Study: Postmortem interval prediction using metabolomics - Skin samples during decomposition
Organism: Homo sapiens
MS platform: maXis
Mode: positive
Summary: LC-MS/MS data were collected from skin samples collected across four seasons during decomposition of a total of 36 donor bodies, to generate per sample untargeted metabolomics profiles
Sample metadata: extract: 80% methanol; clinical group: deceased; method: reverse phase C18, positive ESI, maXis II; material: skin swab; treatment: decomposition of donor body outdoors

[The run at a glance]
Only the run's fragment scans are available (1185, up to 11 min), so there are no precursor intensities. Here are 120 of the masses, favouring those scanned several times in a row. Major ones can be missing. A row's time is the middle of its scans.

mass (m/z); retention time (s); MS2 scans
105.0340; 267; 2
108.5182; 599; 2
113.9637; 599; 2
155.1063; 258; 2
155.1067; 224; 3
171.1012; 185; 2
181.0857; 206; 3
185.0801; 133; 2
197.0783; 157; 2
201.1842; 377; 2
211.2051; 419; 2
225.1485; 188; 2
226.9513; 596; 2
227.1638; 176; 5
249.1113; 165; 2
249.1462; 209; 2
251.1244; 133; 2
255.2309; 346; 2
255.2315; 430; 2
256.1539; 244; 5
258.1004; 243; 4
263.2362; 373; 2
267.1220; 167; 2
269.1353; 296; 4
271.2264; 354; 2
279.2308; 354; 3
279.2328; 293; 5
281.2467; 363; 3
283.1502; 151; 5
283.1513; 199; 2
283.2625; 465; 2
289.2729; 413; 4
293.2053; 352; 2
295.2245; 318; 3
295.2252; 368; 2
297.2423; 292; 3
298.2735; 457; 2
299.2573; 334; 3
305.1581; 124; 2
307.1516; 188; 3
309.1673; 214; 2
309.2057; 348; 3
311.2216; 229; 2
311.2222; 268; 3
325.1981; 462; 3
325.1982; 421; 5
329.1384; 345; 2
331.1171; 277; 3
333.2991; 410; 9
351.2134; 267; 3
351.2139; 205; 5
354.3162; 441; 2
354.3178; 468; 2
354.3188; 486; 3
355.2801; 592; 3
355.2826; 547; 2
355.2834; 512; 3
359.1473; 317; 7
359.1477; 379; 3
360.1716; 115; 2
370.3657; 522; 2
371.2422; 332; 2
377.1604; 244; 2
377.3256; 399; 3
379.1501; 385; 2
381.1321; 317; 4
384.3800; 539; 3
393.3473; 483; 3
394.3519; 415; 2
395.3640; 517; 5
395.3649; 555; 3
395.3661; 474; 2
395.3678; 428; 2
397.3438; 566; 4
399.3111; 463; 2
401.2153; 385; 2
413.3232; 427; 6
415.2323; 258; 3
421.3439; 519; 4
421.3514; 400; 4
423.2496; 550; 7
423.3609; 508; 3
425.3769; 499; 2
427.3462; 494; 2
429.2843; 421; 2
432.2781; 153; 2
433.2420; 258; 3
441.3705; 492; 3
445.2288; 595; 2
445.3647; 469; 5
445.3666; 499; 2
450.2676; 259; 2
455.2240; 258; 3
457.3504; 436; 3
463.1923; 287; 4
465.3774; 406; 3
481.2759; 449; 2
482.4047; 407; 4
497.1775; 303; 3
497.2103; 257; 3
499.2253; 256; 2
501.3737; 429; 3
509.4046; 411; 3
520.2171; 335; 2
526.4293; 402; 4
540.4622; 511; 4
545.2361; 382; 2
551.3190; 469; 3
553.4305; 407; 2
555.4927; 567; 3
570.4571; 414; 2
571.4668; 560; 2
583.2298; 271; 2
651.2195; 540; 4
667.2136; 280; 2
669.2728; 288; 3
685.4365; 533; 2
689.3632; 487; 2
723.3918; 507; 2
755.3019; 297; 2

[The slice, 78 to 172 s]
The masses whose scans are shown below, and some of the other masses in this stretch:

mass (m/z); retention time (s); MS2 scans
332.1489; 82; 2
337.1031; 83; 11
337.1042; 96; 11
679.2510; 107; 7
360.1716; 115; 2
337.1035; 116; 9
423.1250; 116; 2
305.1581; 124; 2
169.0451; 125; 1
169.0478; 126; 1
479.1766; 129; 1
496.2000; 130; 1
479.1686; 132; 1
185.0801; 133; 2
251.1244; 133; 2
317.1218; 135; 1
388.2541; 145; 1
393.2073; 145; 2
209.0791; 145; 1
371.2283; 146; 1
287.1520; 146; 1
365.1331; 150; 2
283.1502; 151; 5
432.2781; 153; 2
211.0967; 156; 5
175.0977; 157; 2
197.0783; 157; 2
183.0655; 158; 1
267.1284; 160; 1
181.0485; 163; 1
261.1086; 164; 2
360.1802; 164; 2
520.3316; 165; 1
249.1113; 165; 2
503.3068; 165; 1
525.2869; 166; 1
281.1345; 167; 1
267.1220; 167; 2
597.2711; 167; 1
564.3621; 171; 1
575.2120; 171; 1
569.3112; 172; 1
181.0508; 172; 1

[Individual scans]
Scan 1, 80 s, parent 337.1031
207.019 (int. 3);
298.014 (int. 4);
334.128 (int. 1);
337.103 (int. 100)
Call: Ion formula C18H18NaO5+; adduct and structure open. This ion alone may not settle the call.

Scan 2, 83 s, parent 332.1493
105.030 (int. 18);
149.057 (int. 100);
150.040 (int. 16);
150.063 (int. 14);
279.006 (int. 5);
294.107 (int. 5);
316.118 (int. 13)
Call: Tentative composition C18H22NO5+. This scan alone may not settle the call. Some main peaks are unassigned, so the spectrum may be mixed.

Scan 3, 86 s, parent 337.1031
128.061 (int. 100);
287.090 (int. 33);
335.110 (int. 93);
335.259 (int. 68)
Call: Ion formula C18H18NaO5+; adduct and structure open. This ion alone may not settle the call.

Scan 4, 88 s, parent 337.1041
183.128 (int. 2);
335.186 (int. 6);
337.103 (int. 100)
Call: Tentative composition C18H18NaO5+. This ion alone may not settle the call.

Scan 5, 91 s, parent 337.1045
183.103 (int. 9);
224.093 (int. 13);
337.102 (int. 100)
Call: Ion formula C18H18NaO5+; adduct and structure open. This ion alone may not settle the call.

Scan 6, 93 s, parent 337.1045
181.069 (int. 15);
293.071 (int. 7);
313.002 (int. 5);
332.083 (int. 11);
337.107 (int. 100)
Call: Tentative composition C18H18NaO5+. This ion alone may not settle the call.

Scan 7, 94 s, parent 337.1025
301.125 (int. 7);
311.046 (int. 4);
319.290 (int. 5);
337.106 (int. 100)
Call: Tentative composition C18H18NaO5+. This ion alone may not settle the call.

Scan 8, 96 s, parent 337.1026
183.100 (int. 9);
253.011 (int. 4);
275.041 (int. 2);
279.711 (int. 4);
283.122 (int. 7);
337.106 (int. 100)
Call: Ion formula C18H18NaO5+; adduct and structure open. This ion alone may not settle the call.

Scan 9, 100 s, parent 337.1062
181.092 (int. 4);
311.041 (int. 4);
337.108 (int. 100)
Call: Tentative composition C20H17O5+. This scan alone may not settle the call.

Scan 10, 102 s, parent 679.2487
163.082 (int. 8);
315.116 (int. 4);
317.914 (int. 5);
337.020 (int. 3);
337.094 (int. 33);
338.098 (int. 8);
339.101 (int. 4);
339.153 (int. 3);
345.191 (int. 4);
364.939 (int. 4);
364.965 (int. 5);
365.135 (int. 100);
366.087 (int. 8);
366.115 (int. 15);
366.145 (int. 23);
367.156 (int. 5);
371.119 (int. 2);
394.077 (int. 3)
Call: Tentative composition C35H35N8O5S+. This scan alone may not settle the call.
Candidates for C35H34N8O5S [M+H]+, with the chance of each:
- [C-]#[N+]C(=Cc1cc2c(s1)-c1ccc(N(C)CCOC(=O)NCc3ccc(COc4nc(N)nc5nc[nH]c45)cc3)cc1C2(C)C)C(=O)OC (0.19)
- COC(=O)C(C#N)=Cc1cc2c(s1)-c1ccc(N(C)CCOC(=O)NCc3ccc(COc4nc(N)nc5nc[nH]c45)cc3)cc1C2(C)C (0.09)
- not listed (0.72)
Annotated peaks:
- 163.082 C4H11N4O3+

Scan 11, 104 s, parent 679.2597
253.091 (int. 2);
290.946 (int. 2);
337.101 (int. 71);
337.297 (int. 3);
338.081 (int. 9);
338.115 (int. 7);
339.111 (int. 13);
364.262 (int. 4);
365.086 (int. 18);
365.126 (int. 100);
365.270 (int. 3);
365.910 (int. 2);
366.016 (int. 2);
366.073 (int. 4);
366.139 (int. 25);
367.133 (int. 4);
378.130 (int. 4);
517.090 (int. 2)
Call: Candidate ion formulas, none certain: C33H43O15+ 0.36. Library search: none.

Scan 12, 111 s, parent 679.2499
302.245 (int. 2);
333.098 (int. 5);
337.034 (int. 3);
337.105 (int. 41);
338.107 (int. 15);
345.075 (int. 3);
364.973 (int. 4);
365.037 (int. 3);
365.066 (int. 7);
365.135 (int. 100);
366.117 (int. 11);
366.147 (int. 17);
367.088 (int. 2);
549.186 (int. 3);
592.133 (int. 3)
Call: Candidate ion formulas, none certain: C33H44O13P+ 0.13. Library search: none.

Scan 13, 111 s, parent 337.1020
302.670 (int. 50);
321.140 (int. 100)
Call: Tentative composition C20H17O5+. This scan alone may not settle the call.

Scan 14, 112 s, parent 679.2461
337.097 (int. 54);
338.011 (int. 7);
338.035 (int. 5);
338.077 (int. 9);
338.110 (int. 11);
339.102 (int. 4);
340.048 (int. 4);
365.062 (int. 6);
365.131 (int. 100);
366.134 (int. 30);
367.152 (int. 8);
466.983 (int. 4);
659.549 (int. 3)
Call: Tentative composition C35H35N8O5S+. This scan alone may not settle the call.
Candidates for C35H34N8O5S [M+H]+, with the chance of each:
- [C-]#[N+]C(=Cc1cc2c(s1)-c1ccc(N(C)CCOC(=O)NCc3ccc(COc4nc(N)nc5nc[nH]c45)cc3)cc1C2(C)C)C(=O)OC (0.19)
- COC(=O)C(C#N)=Cc1cc2c(s1)-c1ccc(N(C)CCOC(=O)NCc3ccc(COc4nc(N)nc5nc[nH]c45)cc3)cc1C2(C)C (0.06)
- not listed (0.75)

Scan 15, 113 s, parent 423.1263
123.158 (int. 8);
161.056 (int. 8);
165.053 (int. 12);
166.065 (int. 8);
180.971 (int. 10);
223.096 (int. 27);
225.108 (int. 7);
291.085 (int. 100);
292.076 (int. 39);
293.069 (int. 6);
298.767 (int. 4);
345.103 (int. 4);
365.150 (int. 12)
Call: Tentative composition C20H23O10+.
Candidates for C20H22O10 [M+H]+, with the chance of each:
- Oc1ccc(C2Oc3cc(OC4OCC(O)C(O)C4O)cc(O)c3CC2O)cc1O (0.11)
- not listed (0.89)
Annotated peaks:
- 165.053 C9H9O3+
- 223.096 C12H15O4+
- 291.085 C15H15O6+ (loss of C5H8O4)

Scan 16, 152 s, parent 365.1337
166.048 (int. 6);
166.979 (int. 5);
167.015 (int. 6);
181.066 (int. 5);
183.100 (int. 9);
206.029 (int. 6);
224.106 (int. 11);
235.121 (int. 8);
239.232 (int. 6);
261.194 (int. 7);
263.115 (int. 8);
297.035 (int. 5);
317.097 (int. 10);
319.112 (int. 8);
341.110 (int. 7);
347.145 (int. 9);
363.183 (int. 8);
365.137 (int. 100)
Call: Ion formula C20H22NaO5+; adduct and structure open. This ion alone may not settle the call.

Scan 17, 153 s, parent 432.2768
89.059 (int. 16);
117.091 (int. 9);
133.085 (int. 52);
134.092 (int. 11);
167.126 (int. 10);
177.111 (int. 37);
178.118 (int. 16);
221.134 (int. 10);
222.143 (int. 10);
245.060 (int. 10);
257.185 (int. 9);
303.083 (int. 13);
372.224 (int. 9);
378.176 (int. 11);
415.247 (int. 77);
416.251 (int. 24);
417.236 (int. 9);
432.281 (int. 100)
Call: Tentative composition C18H42NO10+. This ion alone may not settle the call.

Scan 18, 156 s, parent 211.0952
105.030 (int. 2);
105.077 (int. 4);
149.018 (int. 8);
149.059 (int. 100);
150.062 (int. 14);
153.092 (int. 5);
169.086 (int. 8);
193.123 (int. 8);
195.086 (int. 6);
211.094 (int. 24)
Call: Likely 2-(2-Hydroxyethoxy)ethyl benzoate, O=C(OCCOCCO)c1ccccc1 (C11H14O4, [M+H]+). Likely class: Benzene and substituted derivatives. This scan alone may not settle the call.
Candidates for C11H14O4 [M+H]+, with the chance of each:
- 2-(2-Hydroxyethoxy)ethyl benzoate, O=C(OCCOCCO)c1ccccc1 (0.76)
- not listed (0.24)
Annotated peaks:
- 149.059 C9H9O2+ (loss of C2H6O2)
- 153.092 C9H13O2+ (loss of C2H2O2)
- 169.086 C9H13O3+ (loss of C2H2O)

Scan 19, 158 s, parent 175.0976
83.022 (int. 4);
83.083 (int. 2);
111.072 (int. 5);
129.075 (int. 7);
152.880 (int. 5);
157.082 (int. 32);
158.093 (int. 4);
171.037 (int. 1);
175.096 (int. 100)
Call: Ion formula C8H15O4+; adduct and structure open. This scan alone may not settle the call.

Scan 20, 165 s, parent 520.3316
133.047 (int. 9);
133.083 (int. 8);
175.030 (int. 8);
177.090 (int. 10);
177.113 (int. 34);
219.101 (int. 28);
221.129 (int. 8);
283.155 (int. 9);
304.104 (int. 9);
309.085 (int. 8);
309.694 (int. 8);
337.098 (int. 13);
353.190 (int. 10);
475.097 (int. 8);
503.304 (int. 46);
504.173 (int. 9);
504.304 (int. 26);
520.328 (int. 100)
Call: Tentative composition C22H50NO12+. This scan alone may not settle the call.

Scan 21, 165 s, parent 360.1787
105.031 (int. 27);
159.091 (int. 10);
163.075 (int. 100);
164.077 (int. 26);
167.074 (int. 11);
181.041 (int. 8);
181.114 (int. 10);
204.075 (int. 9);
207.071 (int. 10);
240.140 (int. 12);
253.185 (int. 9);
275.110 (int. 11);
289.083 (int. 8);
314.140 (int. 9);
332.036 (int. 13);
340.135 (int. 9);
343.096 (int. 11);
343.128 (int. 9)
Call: [M+NH4]+ of C20H22O5; a weak lead is Di(propylene glycol) dibenzoate, CC(COCC(C)OC(=O)c1ccccc1)OC(=O)c1ccccc1 or something close to it. This scan alone may not settle the call.
Candidates for C20H22O5 [M+NH4]+, with the chance of each:
- Di(propylene glycol) dibenzoate, CC(COCC(C)OC(=O)c1ccccc1)OC(=O)c1ccccc1 (0.26)
- 2-(2-benzoyloxypropoxy)propyl benzoate, CC(COC(=O)c1ccccc1)OCC(C)OC(=O)c1ccccc1 (0.09)
- 2-(1-benzoyloxypropan-2-yloxy)propyl benzoate, CC(COC(=O)c1ccccc1)OC(C)COC(=O)c1ccccc1 (0.08)
- 3-(3-benzoyloxypropoxy)propyl benzoate, O=C(OCCCOCCCOC(=O)c1ccccc1)c1ccccc1 (0.06)
- not listed (0.51)
Annotated peaks:
- 163.075 C10H11O2+ (loss of C10H15NO3)
- 240.140 C16H18NO+ (loss of C4H8O4)
- 314.140 C18H20NO4+ (loss of C2H6O)

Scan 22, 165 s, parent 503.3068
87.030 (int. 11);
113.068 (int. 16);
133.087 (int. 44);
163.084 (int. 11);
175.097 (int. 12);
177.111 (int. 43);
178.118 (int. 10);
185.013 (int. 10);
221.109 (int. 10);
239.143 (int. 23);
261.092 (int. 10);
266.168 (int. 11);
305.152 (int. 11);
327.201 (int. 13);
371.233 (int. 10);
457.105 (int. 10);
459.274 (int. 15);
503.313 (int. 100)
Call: Formula: undetermined. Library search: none.

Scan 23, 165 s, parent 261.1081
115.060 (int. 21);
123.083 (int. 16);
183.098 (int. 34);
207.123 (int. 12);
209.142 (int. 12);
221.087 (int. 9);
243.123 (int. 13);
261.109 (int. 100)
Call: Tentative composition C13H18NaO4+. This ion alone may not settle the call.

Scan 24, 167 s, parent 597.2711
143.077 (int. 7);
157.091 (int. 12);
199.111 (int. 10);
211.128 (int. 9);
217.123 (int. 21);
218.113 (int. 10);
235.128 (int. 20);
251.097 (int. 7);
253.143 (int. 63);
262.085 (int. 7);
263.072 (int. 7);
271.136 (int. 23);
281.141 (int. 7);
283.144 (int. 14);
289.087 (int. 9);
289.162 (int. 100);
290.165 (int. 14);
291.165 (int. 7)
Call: C26H45O15+; most likely C26H44O15 as [M+H]+. No structure assigned. This scan alone may not settle the call.
Annotated peaks:
- 199.111 C14H15O+
- 217.123 C14H17O2+
- 253.143 C14H21O4+
- 263.072 C17H11O3+
- 271.136 C17H19O3+
- 281.141 C15H21O5+
- 289.087 C19H13O3+

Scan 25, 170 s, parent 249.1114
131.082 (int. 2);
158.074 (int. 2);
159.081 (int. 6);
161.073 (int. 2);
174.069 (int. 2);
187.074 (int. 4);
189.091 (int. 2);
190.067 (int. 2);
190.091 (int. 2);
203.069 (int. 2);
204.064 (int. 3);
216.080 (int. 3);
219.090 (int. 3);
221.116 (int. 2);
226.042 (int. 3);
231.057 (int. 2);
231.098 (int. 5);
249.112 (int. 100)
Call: Tentative composition C14H17O4+.

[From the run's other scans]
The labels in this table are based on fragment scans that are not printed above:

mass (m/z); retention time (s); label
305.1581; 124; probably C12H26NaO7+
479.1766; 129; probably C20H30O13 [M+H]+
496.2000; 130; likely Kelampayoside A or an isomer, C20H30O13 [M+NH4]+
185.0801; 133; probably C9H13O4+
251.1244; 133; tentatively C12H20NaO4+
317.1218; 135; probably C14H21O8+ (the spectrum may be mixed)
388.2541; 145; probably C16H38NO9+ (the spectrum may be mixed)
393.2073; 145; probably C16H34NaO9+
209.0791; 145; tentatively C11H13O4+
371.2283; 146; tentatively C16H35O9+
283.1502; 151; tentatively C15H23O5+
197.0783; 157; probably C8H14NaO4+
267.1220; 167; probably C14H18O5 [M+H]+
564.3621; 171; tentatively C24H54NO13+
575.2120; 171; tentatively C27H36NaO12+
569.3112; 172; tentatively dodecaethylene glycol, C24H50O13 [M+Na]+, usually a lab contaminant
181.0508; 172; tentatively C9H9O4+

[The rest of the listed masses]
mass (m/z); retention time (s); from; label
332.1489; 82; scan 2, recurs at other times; tentatively C18H22NO5+ (the spectrum may be mixed) (perhaps background, or a peak's tail)
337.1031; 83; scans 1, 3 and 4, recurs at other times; probably C18H18NaO5+ (perhaps background, or a peak's tail)
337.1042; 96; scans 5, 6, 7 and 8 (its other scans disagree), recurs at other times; probably C18H18NaO5+ (perhaps background, or a peak's tail)
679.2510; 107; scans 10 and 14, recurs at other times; tentatively C35H35N8O5S+ (perhaps background, or a peak's tail)
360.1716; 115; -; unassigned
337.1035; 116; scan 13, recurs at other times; tentatively C20H17O5+ (perhaps background, or a peak's tail)
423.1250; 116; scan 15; tentatively C20H23O10+
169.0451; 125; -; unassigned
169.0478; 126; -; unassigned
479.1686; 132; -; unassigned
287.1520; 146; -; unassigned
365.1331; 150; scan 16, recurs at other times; probably C20H22NaO5+ (perhaps background, or a peak's tail)
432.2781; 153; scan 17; tentatively C18H42NO10+
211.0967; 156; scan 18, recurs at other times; likely 2-(2-Hydroxyethoxy)ethyl benzoate, C11H14O4 [M+H]+, usually a lab contaminant (perhaps background, or a peak's tail)
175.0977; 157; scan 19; probably C8H15O4+
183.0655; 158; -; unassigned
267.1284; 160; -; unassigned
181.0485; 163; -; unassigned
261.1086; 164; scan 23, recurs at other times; tentatively C13H18NaO4+ (perhaps background, or a peak's tail)
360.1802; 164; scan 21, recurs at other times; tentatively Di(propylene glycol) dibenzoate or an isomer, C20H22O5 [M+NH4]+, usually a lab contaminant (perhaps background, or a peak's tail)
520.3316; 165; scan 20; tentatively C22H50NO12+
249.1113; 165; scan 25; tentatively C14H17O4+
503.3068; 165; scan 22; unassigned
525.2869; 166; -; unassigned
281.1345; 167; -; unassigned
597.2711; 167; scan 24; probably C26H44O15 [M+H]+